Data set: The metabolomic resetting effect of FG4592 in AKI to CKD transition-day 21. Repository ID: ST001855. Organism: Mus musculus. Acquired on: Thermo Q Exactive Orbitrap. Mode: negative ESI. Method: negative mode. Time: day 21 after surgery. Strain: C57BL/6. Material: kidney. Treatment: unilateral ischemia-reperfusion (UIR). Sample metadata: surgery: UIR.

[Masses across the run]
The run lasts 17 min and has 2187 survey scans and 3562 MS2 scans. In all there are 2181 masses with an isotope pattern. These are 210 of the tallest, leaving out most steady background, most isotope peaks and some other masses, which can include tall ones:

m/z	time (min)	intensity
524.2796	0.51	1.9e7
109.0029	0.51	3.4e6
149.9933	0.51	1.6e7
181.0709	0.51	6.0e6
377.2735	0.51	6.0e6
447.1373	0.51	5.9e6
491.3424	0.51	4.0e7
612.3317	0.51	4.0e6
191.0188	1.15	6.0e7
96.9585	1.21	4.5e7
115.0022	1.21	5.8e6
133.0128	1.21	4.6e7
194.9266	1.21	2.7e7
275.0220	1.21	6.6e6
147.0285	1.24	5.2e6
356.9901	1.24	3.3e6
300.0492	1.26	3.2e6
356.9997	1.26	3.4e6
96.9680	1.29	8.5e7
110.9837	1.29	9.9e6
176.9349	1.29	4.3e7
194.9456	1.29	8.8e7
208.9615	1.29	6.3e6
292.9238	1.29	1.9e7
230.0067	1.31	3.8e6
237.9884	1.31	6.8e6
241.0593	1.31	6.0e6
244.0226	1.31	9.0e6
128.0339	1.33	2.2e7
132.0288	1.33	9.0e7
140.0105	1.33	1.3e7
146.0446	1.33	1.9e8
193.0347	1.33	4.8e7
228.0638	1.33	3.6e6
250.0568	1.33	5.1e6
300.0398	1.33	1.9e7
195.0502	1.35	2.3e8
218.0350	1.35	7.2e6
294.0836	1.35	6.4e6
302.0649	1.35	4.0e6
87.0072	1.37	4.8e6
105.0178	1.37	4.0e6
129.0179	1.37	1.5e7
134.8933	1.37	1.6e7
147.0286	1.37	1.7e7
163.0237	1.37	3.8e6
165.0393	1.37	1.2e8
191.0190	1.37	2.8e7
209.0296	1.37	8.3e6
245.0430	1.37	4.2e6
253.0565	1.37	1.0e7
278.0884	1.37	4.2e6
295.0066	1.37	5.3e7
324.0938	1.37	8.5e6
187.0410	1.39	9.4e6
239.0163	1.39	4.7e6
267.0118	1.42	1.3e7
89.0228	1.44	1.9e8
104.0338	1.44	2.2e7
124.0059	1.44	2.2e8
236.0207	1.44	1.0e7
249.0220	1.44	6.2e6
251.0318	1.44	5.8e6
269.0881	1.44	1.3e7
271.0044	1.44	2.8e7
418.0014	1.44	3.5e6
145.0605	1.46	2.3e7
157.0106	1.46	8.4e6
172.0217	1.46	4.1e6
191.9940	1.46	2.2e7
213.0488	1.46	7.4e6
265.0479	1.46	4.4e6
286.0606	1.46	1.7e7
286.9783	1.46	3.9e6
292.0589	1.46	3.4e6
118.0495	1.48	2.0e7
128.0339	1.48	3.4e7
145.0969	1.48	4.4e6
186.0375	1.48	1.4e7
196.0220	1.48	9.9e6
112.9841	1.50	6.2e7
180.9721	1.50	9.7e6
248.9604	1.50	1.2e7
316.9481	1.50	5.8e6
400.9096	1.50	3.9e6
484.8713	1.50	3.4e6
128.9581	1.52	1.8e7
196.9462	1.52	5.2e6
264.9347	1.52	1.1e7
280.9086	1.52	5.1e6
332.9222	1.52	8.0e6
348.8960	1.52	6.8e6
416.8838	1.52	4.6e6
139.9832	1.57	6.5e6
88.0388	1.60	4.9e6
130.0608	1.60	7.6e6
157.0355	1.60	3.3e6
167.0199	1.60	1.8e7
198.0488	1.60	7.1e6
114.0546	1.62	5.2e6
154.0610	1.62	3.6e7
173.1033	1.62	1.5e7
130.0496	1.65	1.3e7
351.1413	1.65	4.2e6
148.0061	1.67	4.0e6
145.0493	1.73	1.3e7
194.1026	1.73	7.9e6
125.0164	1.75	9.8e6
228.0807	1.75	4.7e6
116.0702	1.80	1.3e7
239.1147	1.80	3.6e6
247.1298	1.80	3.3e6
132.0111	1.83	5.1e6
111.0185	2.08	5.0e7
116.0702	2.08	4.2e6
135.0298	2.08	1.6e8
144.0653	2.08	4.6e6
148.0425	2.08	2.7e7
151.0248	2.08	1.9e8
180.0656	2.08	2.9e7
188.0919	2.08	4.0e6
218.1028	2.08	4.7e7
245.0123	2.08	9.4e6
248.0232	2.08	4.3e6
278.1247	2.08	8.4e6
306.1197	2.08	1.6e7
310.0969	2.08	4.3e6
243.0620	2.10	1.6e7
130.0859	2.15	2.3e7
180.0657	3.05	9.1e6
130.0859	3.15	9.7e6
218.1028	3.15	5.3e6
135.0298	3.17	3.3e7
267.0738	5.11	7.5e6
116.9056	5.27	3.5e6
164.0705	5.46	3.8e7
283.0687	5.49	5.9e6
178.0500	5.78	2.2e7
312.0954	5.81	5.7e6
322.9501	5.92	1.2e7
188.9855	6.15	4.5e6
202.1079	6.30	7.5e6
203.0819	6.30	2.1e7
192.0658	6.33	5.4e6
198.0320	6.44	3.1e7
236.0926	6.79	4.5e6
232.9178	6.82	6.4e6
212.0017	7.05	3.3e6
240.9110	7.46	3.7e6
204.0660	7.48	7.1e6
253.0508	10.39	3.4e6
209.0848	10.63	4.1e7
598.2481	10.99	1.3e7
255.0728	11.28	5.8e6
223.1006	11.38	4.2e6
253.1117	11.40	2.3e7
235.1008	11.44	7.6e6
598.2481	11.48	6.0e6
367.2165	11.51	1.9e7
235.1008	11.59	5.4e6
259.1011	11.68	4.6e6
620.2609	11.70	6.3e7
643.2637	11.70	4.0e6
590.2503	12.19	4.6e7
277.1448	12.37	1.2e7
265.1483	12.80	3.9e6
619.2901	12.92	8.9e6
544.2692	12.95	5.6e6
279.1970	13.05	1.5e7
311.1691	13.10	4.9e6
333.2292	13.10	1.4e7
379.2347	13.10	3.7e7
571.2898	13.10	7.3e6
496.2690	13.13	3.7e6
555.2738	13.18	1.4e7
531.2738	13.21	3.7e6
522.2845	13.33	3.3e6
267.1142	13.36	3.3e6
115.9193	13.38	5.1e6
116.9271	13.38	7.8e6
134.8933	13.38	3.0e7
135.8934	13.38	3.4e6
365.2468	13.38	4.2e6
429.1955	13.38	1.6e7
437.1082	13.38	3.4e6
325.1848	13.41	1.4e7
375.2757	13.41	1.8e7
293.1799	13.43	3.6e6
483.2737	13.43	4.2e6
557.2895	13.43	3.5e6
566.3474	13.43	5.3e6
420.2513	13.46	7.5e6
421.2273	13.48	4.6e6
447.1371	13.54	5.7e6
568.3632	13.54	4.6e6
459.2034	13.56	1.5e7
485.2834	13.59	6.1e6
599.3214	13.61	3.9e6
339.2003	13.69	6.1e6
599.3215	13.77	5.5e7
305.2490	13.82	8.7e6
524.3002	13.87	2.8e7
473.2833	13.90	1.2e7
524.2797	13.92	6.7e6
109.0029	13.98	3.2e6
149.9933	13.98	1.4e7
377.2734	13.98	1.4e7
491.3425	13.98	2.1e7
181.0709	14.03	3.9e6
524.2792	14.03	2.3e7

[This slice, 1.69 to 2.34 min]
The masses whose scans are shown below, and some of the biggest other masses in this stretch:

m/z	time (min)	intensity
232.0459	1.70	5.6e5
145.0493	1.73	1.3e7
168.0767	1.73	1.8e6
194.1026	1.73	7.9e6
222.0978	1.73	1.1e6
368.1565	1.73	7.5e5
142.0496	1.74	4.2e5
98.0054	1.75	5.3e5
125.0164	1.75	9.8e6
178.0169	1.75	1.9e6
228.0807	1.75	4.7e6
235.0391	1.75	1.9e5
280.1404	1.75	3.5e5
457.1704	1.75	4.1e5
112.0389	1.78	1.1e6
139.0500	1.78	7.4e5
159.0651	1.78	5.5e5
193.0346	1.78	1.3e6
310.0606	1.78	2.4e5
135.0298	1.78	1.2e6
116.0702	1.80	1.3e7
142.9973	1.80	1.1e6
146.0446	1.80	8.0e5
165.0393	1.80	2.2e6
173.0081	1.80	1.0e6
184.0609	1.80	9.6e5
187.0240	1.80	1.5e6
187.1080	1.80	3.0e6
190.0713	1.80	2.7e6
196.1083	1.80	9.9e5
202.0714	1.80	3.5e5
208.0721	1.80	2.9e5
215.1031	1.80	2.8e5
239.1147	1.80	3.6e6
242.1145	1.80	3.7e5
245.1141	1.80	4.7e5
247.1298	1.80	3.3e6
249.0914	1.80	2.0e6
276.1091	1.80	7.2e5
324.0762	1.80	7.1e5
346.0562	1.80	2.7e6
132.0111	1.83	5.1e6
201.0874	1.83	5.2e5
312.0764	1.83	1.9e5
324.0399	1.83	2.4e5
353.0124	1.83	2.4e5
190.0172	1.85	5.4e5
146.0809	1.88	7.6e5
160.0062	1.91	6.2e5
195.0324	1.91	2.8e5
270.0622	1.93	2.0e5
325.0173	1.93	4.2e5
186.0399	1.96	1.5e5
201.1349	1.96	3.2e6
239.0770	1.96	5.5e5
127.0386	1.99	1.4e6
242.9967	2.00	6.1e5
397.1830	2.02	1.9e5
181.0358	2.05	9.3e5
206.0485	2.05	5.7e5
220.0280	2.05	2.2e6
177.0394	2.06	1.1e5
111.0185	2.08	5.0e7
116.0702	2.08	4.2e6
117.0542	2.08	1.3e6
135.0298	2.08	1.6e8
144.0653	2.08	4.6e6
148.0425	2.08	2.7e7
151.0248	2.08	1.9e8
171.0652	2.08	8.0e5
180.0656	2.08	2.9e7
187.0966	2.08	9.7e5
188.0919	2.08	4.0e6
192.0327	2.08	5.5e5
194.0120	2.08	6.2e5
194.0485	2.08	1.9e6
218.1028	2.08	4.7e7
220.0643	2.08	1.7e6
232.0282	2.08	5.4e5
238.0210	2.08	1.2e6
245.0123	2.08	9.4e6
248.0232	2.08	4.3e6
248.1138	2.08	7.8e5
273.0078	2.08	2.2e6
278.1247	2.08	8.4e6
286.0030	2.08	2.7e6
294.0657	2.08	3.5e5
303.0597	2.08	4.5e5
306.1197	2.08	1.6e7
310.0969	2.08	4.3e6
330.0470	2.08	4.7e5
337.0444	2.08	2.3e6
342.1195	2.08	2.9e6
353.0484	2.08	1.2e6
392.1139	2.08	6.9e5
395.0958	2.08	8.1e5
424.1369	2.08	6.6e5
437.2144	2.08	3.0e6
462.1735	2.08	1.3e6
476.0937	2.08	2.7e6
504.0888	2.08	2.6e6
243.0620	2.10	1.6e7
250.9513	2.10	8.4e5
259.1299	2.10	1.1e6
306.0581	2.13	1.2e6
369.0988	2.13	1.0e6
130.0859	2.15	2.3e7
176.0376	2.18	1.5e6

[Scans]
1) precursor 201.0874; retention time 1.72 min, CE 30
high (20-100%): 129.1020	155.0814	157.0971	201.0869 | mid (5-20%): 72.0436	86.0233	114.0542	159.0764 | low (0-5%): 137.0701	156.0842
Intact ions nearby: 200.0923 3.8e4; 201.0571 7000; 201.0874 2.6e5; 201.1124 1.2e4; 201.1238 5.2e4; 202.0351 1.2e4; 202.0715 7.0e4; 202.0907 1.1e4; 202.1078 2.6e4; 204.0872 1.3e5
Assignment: Ion formula C8H13N2O4-; adduct and structure open. (p = 1.00).
Peak formulas, by exact mass: 72.0436 C3H6NO-; 86.0233 C3H4NO2-; 114.0542 C5H8NO2- loss of C3H5NO2; 129.1020 C6H13N2O- loss of C2O3; 137.0701 C7H9N2O- loss of CH2O2 + H2O; 155.0814 C7H11N2O2- loss of CH2O2; 157.0971 C7H13N2O2- loss of CO2; 159.0764 C6H11N2O3- loss of C2H2O; 201.0869 C8H13N2O4- precursor

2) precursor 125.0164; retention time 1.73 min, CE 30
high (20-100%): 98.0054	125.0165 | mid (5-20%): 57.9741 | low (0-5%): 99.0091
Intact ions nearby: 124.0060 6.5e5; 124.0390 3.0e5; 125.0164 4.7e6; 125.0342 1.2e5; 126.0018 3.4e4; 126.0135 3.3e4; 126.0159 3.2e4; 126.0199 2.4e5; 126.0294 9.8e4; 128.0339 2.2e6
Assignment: Ion formula C5H5N2S-; adduct and structure open. (p = 1.00).
Peak formulas, by exact mass: 57.9741 CNS- loss of C4H5N; 98.0054 C4H4NS- loss of HCN; 125.0165 C5H5N2S- precursor

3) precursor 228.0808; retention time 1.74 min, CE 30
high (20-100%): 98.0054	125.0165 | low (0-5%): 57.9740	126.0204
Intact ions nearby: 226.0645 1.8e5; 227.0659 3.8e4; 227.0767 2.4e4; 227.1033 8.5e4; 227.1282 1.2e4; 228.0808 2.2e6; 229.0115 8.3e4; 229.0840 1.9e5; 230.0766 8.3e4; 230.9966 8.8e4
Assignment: [M-H]- of C9H15N3O2S, probably Ergothioneine, C[N+](C)(C)C(Cc1cnc([S-])[nH]1)C(=O)O. (p = 0.83). Class: Carboxylic acids and derivatives.
Ranked candidates for C9H15N3O2S [M-H]-: Ergothioneine, C[N+](C)(C)C(Cc1cnc([S-])[nH]1)C(=O)O: 0.83; something else: 0.17
Peak formulas, by exact mass: 98.0054 C4H4NS-; 125.0165 C5H5N2S-

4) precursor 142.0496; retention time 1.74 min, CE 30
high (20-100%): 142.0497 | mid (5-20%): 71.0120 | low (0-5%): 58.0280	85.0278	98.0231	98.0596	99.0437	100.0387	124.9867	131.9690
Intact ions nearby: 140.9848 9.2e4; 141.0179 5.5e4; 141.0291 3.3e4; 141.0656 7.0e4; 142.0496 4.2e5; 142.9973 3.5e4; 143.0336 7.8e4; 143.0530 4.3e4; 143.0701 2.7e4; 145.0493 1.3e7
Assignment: Ion formula C6H8NO3-; adduct and structure open. (p = 0.91).
Peak formulas, by exact mass: 58.0280 C2H4NO- loss of C4H4O2; 71.0120 C3H3O2- loss of C3H5NO; 85.0278 C4H5O2- loss of C2H3NO; 98.0231 C4H4NO2- loss of C2H4O; 98.0596 C5H8NO- loss of CO2; 99.0437 C5H7O2- loss of HNCO; 100.0387 C4H6NO2- loss of C2H2O; 142.0497 C6H8NO3- precursor

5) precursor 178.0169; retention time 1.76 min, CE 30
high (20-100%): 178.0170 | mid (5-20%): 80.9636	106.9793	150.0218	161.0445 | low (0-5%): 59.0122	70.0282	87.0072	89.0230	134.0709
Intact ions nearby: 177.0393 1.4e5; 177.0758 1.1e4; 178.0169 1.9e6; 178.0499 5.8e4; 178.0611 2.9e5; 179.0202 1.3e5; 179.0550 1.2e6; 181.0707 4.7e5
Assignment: Ion C5H8NO4S-, likely [M-H]- of C5H9NO4S; structure open. (p = 0.99). Class: Organic sulfonic acids and derivatives.
Ranked candidates for C5H9NO4S [M-H]-: O=CC=CNCCS(=O)(=O)O (in silico): 0.07; 2-(prop-2-enoylamino)ethanesulfonic acid, C=CC(=O)NCCS(=O)(=O)O: 0.05; 1-(prop-2-enoylamino)ethanesulfonic acid, C=CC(=O)NC(C)S(=O)(=O)O: 0.05; C=CN(C=O)CCS(=O)(=O)O (in silico): 0.04; something else: 0.79
Peak formulas, by exact mass: 59.0122 C2H3O2-; 70.0282 C3H4NO-; 80.9636 HO3S- loss of C5H7NO; 87.0072 C3H3O3- loss of C2H5NOS; 89.0230 C3H5O3- loss of C2H3NOS; 106.9793 C2H3O3S- loss of C3H5NO; 150.0218 C4H8NO3S- loss of CO; 178.0170 C5H8NO4S- precursor

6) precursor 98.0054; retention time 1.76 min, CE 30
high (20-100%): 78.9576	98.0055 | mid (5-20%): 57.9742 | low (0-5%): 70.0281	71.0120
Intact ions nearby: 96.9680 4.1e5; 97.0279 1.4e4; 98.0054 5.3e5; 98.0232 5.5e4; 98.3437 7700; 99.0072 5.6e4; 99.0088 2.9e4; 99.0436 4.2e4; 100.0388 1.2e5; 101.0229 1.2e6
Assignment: Elutes with scan 3, whose fragments include this mass, so it may be a piece formed before the scan. Without that clue: Ion formula probably C4H4NS-. May be an in-source fragment.

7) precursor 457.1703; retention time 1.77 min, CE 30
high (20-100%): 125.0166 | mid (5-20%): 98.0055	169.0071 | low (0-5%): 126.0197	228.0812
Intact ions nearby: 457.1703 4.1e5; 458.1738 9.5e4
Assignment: Elutes with scan 3, and together they fit one molecule, C9H15N3O2S, as [M-H]- there and [2M-H]- here. [2M-H]- of C9H15N3O2S; best candidate, uncertain: Ergothioneine, C[N+](C)(C)C(Cc1cnc([S-])[nH]1)C(=O)O. This ion alone may not settle the call. (p = 0.55).
Peak formulas, by exact mass: 98.0055 C4H4NS-; 125.0166 C5H5N2S-; 169.0071 C6H5N2O2S-

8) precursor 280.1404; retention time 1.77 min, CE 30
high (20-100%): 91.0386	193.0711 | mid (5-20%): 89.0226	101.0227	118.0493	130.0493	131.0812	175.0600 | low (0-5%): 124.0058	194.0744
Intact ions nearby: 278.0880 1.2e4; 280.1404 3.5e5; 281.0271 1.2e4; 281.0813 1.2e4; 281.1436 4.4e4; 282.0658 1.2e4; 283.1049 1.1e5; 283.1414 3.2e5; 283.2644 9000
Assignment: By mass alone: 118.0493 C4H8NO3-, 91.0386 C3H7O3-, 89.0226 C3H5O3-. No confident formula. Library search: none.

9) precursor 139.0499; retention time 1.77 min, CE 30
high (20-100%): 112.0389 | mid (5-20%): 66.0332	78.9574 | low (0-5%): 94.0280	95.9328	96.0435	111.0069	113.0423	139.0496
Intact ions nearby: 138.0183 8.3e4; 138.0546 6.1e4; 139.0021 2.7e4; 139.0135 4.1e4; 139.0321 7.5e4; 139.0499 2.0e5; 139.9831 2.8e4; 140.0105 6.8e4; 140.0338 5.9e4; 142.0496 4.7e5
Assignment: Ion C6H7N2O2-, likely [M-H]- of C6H8N2O2; structure open. (p = 0.86).
Peak formulas, by exact mass: 66.0332 C4H4N- loss of C2H3NO2; 96.0435 C5H6NO- loss of HNCO; 112.0389 C5H6NO2- loss of HCN; 139.0496 C6H7N2O2- precursor

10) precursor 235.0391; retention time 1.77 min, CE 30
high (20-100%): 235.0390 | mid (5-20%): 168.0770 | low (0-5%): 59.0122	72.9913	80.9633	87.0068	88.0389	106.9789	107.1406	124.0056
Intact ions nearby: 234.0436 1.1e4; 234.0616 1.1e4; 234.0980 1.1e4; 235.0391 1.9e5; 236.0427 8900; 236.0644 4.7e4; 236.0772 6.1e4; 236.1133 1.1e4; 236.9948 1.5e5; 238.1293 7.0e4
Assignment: By mass alone: 88.0389 C3H6NO2-, 87.0068 C3H3O3-, 72.9913 C2HO3-, 59.0122 C2H3O2-. No confident formula. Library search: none.

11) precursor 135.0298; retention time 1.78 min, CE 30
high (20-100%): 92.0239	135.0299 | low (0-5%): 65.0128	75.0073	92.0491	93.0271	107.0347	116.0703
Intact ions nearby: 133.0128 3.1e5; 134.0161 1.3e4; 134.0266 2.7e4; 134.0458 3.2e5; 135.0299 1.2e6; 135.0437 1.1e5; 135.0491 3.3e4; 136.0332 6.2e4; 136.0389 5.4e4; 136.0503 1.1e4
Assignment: Ion formula probably C4H7O5-. This ion alone may not settle the call.

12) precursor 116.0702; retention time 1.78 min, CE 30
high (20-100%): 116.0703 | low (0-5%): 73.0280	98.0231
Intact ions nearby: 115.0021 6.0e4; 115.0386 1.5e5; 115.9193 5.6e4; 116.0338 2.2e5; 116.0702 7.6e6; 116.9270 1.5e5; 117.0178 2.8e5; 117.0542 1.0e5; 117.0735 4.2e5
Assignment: Ion C5H10NO2-, likely [M-H]- of C5H11NO2; structure open. A better scan would help confirm this. (p = 0.79).
Peak formulas, by exact mass: 73.0280 C3H5O2- loss of C2H5N; 116.0703 C5H10NO2- precursor

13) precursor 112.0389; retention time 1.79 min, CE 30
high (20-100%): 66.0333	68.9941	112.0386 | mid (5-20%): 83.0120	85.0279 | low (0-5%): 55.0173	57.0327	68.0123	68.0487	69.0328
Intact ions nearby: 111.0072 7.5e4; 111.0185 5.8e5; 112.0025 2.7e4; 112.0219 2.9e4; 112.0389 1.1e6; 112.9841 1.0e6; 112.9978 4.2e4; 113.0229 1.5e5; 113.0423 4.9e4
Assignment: Mass differences fit HCN to 85.0279, CH2O2 to 66.0333. No confident formula. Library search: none.

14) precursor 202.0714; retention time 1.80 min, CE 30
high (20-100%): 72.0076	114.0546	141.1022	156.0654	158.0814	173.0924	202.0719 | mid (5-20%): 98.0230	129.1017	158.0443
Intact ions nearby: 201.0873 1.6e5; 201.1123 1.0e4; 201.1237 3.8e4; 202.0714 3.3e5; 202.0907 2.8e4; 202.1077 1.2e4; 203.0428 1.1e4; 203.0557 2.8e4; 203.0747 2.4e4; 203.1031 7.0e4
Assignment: Ion formula probably C8H12NO5-. (p = 0.77).
Peak formulas, by exact mass: 72.0076 C2H2NO2-; 98.0230 C4H4NO2-; 114.0546 C5H8NO2- loss of C3H4O3; 156.0654 C7H10NO3- loss of CH2O2; 158.0443 C6H8NO4- loss of C2H4O; 158.0814 C7H12NO3- loss of CO2; 202.0719 C8H12NO5- precursor

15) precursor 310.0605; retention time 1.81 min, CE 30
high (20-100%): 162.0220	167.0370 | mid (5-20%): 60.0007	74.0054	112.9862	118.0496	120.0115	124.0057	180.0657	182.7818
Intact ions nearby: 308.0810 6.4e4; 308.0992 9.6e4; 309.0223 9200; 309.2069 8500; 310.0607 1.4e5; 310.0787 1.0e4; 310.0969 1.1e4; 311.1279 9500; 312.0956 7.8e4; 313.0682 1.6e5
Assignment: By mass alone: 118.0496 C4H8NO3-. No confident formula. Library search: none.

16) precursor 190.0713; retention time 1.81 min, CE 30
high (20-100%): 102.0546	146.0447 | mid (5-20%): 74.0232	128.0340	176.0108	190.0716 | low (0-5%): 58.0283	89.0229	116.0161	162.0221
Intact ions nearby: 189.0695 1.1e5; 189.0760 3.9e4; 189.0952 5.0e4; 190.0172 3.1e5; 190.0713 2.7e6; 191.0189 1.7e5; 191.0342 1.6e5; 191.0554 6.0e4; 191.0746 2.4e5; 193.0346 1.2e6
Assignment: [M-H]- of C7H13NO5; best candidate, uncertain: N-lactoylthreonine, CC(O)C(=O)NC(C(=O)O)C(C)O. (p = 0.66).
Ranked candidates for C7H13NO5 [M-H]-: N-lactoylthreonine, CC(O)C(=O)NC(C(=O)O)C(C)O: 0.66; something else: 0.34
Peak formulas, by exact mass: 58.0283 C2H4NO-; 74.0232 C2H4NO2-; 89.0229 C3H5O3-; 102.0546 C4H8NO2- loss of C3H4O3; 128.0340 C5H6NO3- loss of C2H6O2; 146.0447 C5H8NO4- loss of C2H4O; 190.0716 C7H12NO5- precursor

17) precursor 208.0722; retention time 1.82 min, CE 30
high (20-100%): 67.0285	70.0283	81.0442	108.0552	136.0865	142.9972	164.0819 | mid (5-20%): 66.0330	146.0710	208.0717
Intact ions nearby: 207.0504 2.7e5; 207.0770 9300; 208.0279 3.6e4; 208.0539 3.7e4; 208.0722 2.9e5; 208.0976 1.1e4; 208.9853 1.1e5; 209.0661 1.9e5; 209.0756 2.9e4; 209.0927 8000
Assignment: Ion C9H10N3O3-, likely [M-H]- of C9H11N3O3; structure open. (p = 0.92).
Ranked candidates for C9H11N3O3 [M-H]-: O=CC=CNC(Cc1cnc[nH]1)C(=O)O (in silico): 0.14; something else: 0.86
Peak formulas, by exact mass: 66.0330 C4H4N-; 67.0285 C3H3N2-; 70.0283 C3H4NO-; 81.0442 C4H5N2-; 108.0552 C5H6N3-; 136.0865 C7H10N3- loss of C2O3; 146.0710 C8H8N3- loss of CH2O3; 164.0819 C8H10N3O- loss of CO2; 208.0717 C9H10N3O3- precursor

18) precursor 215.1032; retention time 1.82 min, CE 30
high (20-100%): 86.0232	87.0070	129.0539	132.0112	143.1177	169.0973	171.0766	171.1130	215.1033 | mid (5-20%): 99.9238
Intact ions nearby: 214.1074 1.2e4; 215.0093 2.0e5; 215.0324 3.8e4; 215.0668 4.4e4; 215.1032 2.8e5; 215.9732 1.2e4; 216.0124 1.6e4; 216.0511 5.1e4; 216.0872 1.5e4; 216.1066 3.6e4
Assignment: Ion formula probably C9H15N2O4-. (p = 0.73) The spectrum may be mixed.
Peak formulas, by exact mass: 86.0232 C3H4NO2-; 87.0070 C3H3O3-; 129.0539 C6H9O3- loss of C3H6N2O; 143.1177 C7H15N2O- loss of C2O3; 169.0973 C8H13N2O2- loss of CH2O2; 171.0766 C7H11N2O3- loss of C2H4O; 171.1130 C8H15N2O2- loss of CO2; 215.1033 C9H15N2O4- precursor

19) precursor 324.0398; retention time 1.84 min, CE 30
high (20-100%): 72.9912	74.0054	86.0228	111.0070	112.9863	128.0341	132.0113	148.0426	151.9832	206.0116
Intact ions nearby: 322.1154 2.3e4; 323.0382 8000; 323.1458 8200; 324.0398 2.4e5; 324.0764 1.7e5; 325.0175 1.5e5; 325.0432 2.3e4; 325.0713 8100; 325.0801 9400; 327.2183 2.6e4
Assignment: By mass alone: 86.0228 C3H4NO2-, 72.9912 C2HO3-. Candidate ion formulas, none certain: C10H14NO9S-, score 0.13. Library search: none.

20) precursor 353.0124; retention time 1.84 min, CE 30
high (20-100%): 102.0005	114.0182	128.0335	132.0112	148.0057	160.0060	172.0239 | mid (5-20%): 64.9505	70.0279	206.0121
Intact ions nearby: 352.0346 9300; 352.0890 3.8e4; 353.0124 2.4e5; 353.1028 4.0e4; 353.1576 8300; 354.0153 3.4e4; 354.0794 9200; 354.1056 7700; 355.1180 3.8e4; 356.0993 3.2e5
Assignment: Ion C10H13N2O8S2-, likely [M-H]- of C10H14N2O8S2; structure open. (p = 0.93). Class: Carboxylic acids and derivatives.
Peak formulas, by exact mass: 64.9505 HS2-; 70.0279 C3H4NO-; 102.0005 C3H4NOS-; 114.0182 C4H4NO3-; 128.0335 C5H6NO3-; 132.0112 C4H6NO2S-; 148.0057 C4H6NO3S-; 160.0060 C5H6NO3S-; 206.0121 C6H8NO5S-

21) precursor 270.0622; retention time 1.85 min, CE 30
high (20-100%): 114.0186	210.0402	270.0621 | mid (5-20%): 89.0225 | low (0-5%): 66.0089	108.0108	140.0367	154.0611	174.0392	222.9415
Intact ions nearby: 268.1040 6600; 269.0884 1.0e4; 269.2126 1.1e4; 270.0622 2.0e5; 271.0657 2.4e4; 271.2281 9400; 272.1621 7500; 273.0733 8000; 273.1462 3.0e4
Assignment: Mass differences fit C2H4O2 to 210.0402. By mass alone: 114.0186 C4H4NO3-, 89.0225 C3H5O3-. No confident formula. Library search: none.

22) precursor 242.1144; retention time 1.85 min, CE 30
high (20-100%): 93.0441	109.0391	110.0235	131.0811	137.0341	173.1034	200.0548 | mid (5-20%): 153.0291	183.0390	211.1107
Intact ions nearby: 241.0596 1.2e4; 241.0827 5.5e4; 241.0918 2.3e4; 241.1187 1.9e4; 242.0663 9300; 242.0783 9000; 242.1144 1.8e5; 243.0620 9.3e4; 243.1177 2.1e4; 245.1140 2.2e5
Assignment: Ion formula probably C10H16N3O4-. This ion alone may not settle the call. (p = 0.87).
Peak formulas, by exact mass: 93.0441 C5H5N2-; 109.0391 C5H5N2O-; 110.0235 C5H4NO2-; 131.0811 C5H11N2O2-; 137.0341 C6H5N2O2-; 153.0291 C6H5N2O3- loss of C4H11NO; 183.0390 C7H7N2O4- loss of C3H9N

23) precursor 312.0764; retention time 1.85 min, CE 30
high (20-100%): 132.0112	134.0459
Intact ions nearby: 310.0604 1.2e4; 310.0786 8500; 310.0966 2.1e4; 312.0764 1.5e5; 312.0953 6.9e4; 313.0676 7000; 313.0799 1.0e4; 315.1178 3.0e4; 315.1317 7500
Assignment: Mass differences fit C6H12O6 to 132.0112. No confident formula. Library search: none.

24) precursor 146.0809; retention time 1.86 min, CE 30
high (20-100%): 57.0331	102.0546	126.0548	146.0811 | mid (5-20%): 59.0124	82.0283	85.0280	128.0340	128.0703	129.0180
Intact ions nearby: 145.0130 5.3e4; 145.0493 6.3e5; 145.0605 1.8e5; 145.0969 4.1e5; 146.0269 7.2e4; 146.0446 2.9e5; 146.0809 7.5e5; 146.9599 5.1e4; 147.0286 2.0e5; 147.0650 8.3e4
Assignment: Ion formula C6H12NO3-; adduct and structure open. (p = 0.92).
Peak formulas, by exact mass: 57.0331 C3H5O- loss of C3H7NO2; 59.0124 C2H3O2- loss of C4H9NO; 82.0283 C4H4NO-; 85.0280 C4H5O2- loss of C2H7NO; 102.0546 C4H8NO2- loss of C2H4O; 128.0703 C6H10NO2- loss of H2O; 146.0811 C6H12NO3- precursor

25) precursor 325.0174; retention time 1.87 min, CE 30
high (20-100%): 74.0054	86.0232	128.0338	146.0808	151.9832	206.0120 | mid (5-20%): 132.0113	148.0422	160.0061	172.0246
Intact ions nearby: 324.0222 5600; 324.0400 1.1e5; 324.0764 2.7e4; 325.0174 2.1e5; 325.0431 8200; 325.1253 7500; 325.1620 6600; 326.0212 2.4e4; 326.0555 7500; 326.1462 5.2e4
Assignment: Ion C9H13N2O7S2-, likely [M-H]- of C9H14N2O7S2; structure open. (p = 0.98). Class: Carboxylic acids and derivatives.
Ranked candidates for C9H14N2O7S2 [M-H]-: COC(=O)C(=O)NC(CSSCC(N)C(=O)O)C(=O)O (in silico): 0.13; COC(=O)C(CSSCC(N)C(=O)O)NC(=O)C(=O)O (in silico): 0.03; something else: 0.84
Peak formulas, by exact mass: 74.0054 C2H4NS-; 86.0232 C3H4NO2-; 128.0338 C5H6NO3-; 132.0113 C4H6NO2S-; 146.0808 C6H12NO3-; 148.0422 C5H10NO2S-; 160.0061 C5H6NO3S-; 206.0120 C6H8NO5S-

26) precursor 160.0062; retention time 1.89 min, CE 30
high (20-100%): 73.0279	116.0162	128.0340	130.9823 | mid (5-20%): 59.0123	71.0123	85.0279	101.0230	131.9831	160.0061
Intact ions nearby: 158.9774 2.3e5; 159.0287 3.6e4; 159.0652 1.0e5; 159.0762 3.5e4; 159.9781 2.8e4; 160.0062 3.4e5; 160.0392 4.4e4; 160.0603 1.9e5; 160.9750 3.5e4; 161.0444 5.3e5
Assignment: Ion formula probably C5H6NO3S-. This ion alone may not settle the call. (p = 0.81).
Peak formulas, by exact mass: 59.0123 C2H3O2-; 71.0123 C3H3O2- loss of C2H3NOS; 73.0279 C3H5O2- loss of C2HNOS; 85.0279 C4H5O2- loss of CHNOS; 101.0230 C4H5O3- loss of CHNS; 116.0162 C4H6NOS- loss of CO2; 128.0340 C5H6NO3- loss of S; 160.0061 C5H6NO3S- precursor

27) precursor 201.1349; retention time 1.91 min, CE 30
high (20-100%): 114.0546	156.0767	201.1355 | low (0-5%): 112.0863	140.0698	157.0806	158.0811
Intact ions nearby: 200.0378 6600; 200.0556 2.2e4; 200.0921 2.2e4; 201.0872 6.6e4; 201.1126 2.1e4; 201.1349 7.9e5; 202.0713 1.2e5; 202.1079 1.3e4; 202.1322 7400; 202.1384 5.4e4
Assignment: Ion C8H17N4O2-, likely [M-H]- of C8H18N4O2; structure open. (p = 0.99). Class: Carboxylic acids and derivatives.
Ranked candidates for C8H18N4O2 [M-H]-: N,N-dimethylarginine, [H]N=C(NCCCC(N)C(=O)O)N(C)C: 0.14; something else: 0.86
Peak formulas, by exact mass: 114.0546 C5H8NO2- loss of C3H9N3; 156.0767 C6H10N3O2- loss of C2H7N; 201.1355 C8H17N4O2- precursor

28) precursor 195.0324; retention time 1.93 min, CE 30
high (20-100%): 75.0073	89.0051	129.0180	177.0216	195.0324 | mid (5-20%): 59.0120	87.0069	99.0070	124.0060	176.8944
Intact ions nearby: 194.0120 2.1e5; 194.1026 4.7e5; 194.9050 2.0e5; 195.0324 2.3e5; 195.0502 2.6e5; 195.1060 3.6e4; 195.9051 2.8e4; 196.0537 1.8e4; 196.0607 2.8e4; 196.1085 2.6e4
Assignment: Ion C6H11O5S-, likely [M-H]- of C6H12O5S; structure open. (p = 0.94).
Ranked candidates for C6H12O5S [M-H]-: CSCC(O)C(O)C(O)C(=O)O (in silico): 0.17; 6-methylsulfanyloxane-2,3,4,5-tetrol, CSC1OC(O)C(O)C(O)C1O: 0.04; S-methyl (2R,3R,4R)-2,3,4,5-tetrahydroxypentanethioate, CSC(=O)C(O)C(O)C(O)CO: 0.04; something else: 0.75
Peak formulas, by exact mass: 59.0120 C2H3O2-; 75.0073 C2H3O3-; 87.0069 C3H3O3-; 89.0051 C3H5OS-; 99.0070 C4H3O3-; 129.0180 C5H5O4-; 177.0216 C6H9O4S- loss of H2O; 195.0324 C6H11O5S- precursor

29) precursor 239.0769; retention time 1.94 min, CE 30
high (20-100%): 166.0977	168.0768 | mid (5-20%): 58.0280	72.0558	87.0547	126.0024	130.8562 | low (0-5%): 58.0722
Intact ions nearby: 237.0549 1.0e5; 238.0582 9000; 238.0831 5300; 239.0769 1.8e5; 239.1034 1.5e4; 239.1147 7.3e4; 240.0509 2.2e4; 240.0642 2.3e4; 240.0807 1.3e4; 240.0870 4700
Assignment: By mass alone: 87.0547 C3H7N2O-, 58.0280 C2H4NO-. Candidate ion formulas, none certain: C9H11N4O4-, score 0.43. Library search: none.

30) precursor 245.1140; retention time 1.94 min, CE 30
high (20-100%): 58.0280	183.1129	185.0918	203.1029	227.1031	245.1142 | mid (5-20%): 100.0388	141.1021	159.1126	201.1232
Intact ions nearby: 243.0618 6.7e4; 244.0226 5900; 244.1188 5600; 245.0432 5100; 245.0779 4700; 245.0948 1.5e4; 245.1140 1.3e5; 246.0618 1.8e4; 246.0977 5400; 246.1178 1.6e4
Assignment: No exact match. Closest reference: Aceglutamide, CC(=O)NC(CCC(N)=O)C(=O)O ([M-H]- 187.0724), shifted by +58.0419 (+C3H6O). Ion C10H17N2O5-, neutral C10H18N2O5. The scaffold is a hypothesis.
Peak formulas, by exact mass: 58.0280 C2H4NO-; 100.0388 C4H6NO2-; 141.1021 C7H13N2O-; 159.1126 C7H15N2O2- loss of C3H2O3; 183.1129 C9H15N2O2- loss of CH2O3; 185.0918 C8H13N2O3- loss of C2H4O2; 201.1232 C9H17N2O3- loss of CO2; 203.1029 C8H15N2O4- loss of C2H2O; 227.1031 C10H15N2O4- loss of H2O; 245.1142 C10H17N2O5- precursor

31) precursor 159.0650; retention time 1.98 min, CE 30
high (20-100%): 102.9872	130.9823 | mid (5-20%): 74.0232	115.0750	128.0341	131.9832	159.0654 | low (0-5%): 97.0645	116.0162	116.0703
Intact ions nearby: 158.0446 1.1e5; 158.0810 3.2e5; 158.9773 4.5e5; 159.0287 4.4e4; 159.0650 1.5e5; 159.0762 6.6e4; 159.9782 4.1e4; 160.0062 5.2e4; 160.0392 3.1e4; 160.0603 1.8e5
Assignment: Ion formula probably C7H11O4-. Much of the strong signal is not assigned to this ion. The spectrum may be mixed.

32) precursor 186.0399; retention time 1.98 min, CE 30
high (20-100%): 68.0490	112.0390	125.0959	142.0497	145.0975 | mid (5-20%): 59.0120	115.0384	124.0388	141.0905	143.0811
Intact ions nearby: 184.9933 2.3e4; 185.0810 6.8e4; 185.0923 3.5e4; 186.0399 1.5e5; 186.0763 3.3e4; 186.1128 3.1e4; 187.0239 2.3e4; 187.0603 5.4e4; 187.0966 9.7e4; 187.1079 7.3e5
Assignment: Ion formula probably C7H8NO5-. (p = 0.76).
Peak formulas, by exact mass: 59.0120 C2H3O2-; 68.0490 C4H6N-; 112.0390 C5H6NO2- loss of C2H2O3; 115.0384 C5H7O3- loss of C2HNO2; 124.0388 C6H6NO2- loss of CH2O3; 142.0497 C6H8NO3- loss of CO2

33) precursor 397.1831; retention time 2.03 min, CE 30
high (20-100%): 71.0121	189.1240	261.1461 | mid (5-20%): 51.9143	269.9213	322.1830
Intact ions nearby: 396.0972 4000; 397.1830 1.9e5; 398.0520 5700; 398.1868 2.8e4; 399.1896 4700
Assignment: By mass alone: 71.0121 C3H3O2-. No confident formula. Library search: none.

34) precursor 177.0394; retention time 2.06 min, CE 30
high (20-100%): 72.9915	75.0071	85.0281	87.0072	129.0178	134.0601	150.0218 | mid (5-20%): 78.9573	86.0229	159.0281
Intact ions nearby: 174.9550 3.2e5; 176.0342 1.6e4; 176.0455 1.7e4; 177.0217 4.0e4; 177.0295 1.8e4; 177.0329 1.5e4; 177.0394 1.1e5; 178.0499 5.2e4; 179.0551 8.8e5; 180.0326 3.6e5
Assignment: Ion formula probably C6H9O6-. (p = 0.78).
Peak formulas, by exact mass: 72.9915 C2HO3-; 75.0071 C2H3O3-; 85.0281 C4H5O2- loss of C2H4O4; 87.0072 C3H3O3- loss of C3H6O3; 129.0178 C5H5O4- loss of CH4O2; 159.0281 C6H7O5- loss of H2O

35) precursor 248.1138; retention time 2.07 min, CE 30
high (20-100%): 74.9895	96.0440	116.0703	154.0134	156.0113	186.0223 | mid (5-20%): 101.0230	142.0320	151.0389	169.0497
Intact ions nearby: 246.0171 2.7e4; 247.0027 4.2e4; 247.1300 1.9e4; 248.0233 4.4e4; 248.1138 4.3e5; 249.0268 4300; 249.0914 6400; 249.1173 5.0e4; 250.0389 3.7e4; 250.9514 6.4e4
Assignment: Ion formula C10H18NO6-; adduct and structure open. A better scan would help confirm this. Much of the strong signal is not assigned to this ion.

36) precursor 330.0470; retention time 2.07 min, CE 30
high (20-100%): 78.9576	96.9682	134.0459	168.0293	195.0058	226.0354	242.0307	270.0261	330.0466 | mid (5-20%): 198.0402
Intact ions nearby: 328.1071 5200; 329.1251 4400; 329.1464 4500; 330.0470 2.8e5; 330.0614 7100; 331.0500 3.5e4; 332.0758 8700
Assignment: Mass differences fit C2H4O2 to 270.0261. Candidate ion formulas, none certain: C11H13N3O7P-, score 0.48. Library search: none.

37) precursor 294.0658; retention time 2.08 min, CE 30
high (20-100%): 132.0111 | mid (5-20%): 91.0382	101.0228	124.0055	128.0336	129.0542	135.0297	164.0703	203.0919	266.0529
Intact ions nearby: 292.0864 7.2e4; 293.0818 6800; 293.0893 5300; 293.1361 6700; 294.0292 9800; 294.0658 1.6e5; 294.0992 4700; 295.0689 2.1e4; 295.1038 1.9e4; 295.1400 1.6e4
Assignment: Mass differences fit C6H10O5 to 132.0111. By mass alone: 91.0382 C3H7O3-. No confident formula. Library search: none.

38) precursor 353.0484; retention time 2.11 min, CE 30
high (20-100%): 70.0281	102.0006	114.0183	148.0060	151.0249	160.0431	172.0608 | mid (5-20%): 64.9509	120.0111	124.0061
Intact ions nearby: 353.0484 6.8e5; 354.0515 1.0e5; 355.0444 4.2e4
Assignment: By mass alone: 114.0183 C4H4NO3-, 70.0281 C3H4NO-. Candidate ion formulas, none certain: C11H17N2O7S2-, score 0.17. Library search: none.

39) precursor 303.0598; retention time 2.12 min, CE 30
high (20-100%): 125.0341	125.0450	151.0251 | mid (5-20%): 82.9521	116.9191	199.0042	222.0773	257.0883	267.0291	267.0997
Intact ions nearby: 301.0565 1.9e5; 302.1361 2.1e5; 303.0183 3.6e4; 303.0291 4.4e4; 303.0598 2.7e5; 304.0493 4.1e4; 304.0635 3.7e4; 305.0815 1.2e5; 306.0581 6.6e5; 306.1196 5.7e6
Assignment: The ion at 151.0251 would be the monomer if this is a proton-bound dimer. Candidate ion formulas, none certain: C14H11N2O6-, score 0.46. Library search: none.

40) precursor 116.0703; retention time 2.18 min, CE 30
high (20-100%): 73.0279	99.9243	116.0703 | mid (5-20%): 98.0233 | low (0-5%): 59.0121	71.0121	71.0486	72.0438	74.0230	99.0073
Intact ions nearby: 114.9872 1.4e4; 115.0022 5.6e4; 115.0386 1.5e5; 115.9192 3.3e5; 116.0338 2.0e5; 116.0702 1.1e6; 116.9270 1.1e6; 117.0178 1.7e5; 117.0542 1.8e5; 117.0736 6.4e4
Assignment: Ion C5H10NO2-, likely [M-H]- of C5H11NO2; structure open. (p = 0.97).
Ranked candidates for C5H11NO2 [M-H]-: Norvaline, CCCC(N)C(=O)O: 0.07; VALINE, CC(C)C(N)C(=O)O: 0.05; something else: 0.88
Peak formulas, by exact mass: 59.0121 C2H3O2- loss of C3H7N; 71.0121 C3H3O2- loss of C2H7N; 71.0486 C4H7O- loss of CH3NO; 72.0438 C3H6NO- loss of C2H4O; 73.0279 C3H5O2- loss of C2H5N; 74.0230 C2H4NO2- loss of C3H6; 116.0703 C5H10NO2- precursor

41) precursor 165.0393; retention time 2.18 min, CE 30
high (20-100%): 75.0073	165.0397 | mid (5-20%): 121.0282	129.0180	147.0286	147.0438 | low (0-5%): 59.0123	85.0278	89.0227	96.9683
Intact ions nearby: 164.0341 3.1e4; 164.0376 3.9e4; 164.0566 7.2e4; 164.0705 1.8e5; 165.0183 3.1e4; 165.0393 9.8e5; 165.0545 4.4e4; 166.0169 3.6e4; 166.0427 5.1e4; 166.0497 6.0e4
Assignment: Tentatively Xylonic acid, O=C(O)C(O)C(O)C(O)CO or a related isomer (C5H10O6, [M-H]-). (p = 0.51). Class: Organooxygen compounds.
Ranked candidates for C5H10O6 [M-H]-: Xylonic acid, O=C(O)C(O)C(O)C(O)CO: 0.46; something else: 0.54
Peak formulas, by exact mass: 59.0123 C2H3O2-; 75.0073 C2H3O3- loss of C3H6O3; 85.0278 C4H5O2- loss of CH4O4; 89.0227 C3H5O3- loss of C2H4O3; 129.0180 C5H5O4- loss of 2 H2O; 147.0286 C5H7O5- loss of H2O; 165.0397 C5H9O6- precursor

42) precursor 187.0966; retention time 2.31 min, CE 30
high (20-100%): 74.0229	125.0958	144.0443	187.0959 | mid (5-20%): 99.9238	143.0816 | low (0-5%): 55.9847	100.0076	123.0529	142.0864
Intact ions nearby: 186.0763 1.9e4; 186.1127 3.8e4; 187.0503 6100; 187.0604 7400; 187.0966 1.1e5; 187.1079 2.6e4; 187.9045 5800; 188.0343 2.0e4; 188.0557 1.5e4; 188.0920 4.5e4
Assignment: [M-H]- of C9H16O4; best candidate, uncertain: Azelaic acid, O=C(O)CCCCCCCC(=O)O. (p = 0.51). Class: Fatty Acyls. A better scan would help confirm this.
Ranked candidates for C9H16O4 [M-H]-: Azelaic acid, O=C(O)CCCCCCCC(=O)O: 0.51; 3-ethylheptanedioic acid, CCC(CCCC(=O)O)CC(=O)O: 0.06; 3,4-dimethylheptanedioic acid, CC(CCC(=O)O)C(C)CC(=O)O: 0.05; something else: 0.38
Peak formulas, by exact mass: 125.0958 C8H13O- loss of CH2O3; 187.0959 C9H15O4- precursor

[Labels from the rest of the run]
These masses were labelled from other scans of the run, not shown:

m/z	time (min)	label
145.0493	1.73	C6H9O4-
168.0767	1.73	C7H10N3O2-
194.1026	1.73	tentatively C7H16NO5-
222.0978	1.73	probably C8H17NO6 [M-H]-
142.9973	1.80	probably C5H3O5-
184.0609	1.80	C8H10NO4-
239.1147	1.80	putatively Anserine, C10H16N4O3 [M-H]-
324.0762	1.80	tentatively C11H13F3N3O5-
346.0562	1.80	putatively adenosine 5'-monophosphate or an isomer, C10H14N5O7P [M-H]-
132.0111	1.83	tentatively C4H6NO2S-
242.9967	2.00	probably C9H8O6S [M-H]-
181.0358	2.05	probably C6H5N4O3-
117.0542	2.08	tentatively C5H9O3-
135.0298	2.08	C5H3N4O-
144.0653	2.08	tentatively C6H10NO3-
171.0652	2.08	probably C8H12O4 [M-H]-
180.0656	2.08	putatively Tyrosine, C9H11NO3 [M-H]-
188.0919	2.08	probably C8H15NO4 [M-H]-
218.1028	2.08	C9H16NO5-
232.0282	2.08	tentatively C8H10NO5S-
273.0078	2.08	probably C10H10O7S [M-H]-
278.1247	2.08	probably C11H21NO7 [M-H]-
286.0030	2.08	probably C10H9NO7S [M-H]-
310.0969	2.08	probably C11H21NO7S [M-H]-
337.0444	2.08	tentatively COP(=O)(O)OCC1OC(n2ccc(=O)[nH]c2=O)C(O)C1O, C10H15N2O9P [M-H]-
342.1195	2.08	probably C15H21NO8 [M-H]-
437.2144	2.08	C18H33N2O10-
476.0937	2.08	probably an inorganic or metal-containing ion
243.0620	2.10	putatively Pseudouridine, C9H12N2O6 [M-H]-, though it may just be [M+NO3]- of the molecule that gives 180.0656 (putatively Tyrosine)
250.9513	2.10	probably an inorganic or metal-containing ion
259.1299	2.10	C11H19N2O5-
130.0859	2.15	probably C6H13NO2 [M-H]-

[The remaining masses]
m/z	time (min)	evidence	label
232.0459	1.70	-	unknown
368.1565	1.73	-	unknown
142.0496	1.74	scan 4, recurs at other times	C6H8NO3- (perhaps background, or a peak's tail)
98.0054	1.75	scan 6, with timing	C4H4NS-, probably an in-source fragment of the molecule that gives 228.0807 (likely Ergothioneine)
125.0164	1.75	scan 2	C5H5N2S-
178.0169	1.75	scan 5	probably C5H9NO4S [M-H]-
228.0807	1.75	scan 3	likely Ergothioneine, C9H15N3O2S [M-H]-
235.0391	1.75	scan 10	unknown
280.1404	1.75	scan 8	unknown
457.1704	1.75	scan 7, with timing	probably [2M-H]- of the molecule that gives 228.0807 (likely Ergothioneine)
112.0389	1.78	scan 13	unknown
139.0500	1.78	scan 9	probably C6H8N2O2 [M-H]-
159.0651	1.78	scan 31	tentatively C7H11O4- (the spectrum may be mixed)
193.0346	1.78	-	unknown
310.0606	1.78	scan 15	unknown
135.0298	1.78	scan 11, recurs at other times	tentatively C4H7O5- (perhaps background, or a peak's tail)
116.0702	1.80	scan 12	probably C5H11NO2 [M-H]-
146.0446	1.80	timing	probably an in-source fragment of the molecule that gives 190.0713 (tentatively N-lactoylthreonine)
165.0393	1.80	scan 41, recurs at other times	tentatively Xylonic acid or an isomer, C5H10O6 [M-H]- (perhaps background, or a peak's tail)
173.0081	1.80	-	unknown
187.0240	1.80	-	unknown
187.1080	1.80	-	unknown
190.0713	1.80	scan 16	tentatively N-lactoylthreonine, C7H13NO5 [M-H]-
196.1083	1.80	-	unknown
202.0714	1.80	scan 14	tentatively C8H12NO5-
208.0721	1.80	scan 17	probably C9H11N3O3 [M-H]-
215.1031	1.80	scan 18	tentatively C9H15N2O4- (the spectrum may be mixed)
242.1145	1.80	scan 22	tentatively C10H16N3O4-
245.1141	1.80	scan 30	probably C10H18N2O5 [M-H]-
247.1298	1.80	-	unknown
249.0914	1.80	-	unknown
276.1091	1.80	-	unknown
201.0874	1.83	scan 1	C8H13N2O4-
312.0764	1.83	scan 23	unknown
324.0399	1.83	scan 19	unknown
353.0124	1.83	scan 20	probably C10H14N2O8S2 [M-H]-
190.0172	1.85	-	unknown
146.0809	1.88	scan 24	C6H12NO3-
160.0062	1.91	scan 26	tentatively C5H6NO3S-
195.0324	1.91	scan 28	probably C6H12O5S [M-H]-
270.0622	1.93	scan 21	unknown
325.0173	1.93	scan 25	probably C9H14N2O7S2 [M-H]-
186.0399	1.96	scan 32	tentatively C7H8NO5-
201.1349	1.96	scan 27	probably C8H18N4O2 [M-H]-
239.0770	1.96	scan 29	unknown
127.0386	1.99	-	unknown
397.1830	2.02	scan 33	unknown
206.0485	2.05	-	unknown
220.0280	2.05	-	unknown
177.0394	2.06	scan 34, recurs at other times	tentatively C6H9O6- (perhaps background, or a peak's tail)
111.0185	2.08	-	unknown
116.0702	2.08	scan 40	probably C5H11NO2 [M-H]-
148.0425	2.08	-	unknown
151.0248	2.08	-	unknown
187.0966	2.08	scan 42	tentatively Azelaic acid, C9H16O4 [M-H]-
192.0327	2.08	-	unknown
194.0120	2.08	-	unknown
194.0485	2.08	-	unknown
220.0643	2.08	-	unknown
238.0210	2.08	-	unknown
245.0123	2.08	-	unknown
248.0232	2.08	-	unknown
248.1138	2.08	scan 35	probably C10H18NO6- (the spectrum may be mixed)
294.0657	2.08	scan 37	unknown
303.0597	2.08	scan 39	unknown
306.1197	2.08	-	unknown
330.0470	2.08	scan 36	unknown
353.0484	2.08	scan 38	unknown
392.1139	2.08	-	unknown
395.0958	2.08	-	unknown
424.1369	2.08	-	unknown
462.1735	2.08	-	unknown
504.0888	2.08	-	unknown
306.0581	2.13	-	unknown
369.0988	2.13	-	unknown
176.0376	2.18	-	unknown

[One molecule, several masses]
- At 1.75 min, 3 masses probably come from one molecule, likely Ergothioneine (C9H15N3O2S): 228.0807 [M-H]-, 457.1704 [2M-H]- and 98.0054 fragment.
- At 1.80 min, 2 masses probably come from one molecule, tentatively N-lactoylthreonine (C7H13NO5): 190.0713 [M-H]- and 146.0446 fragment.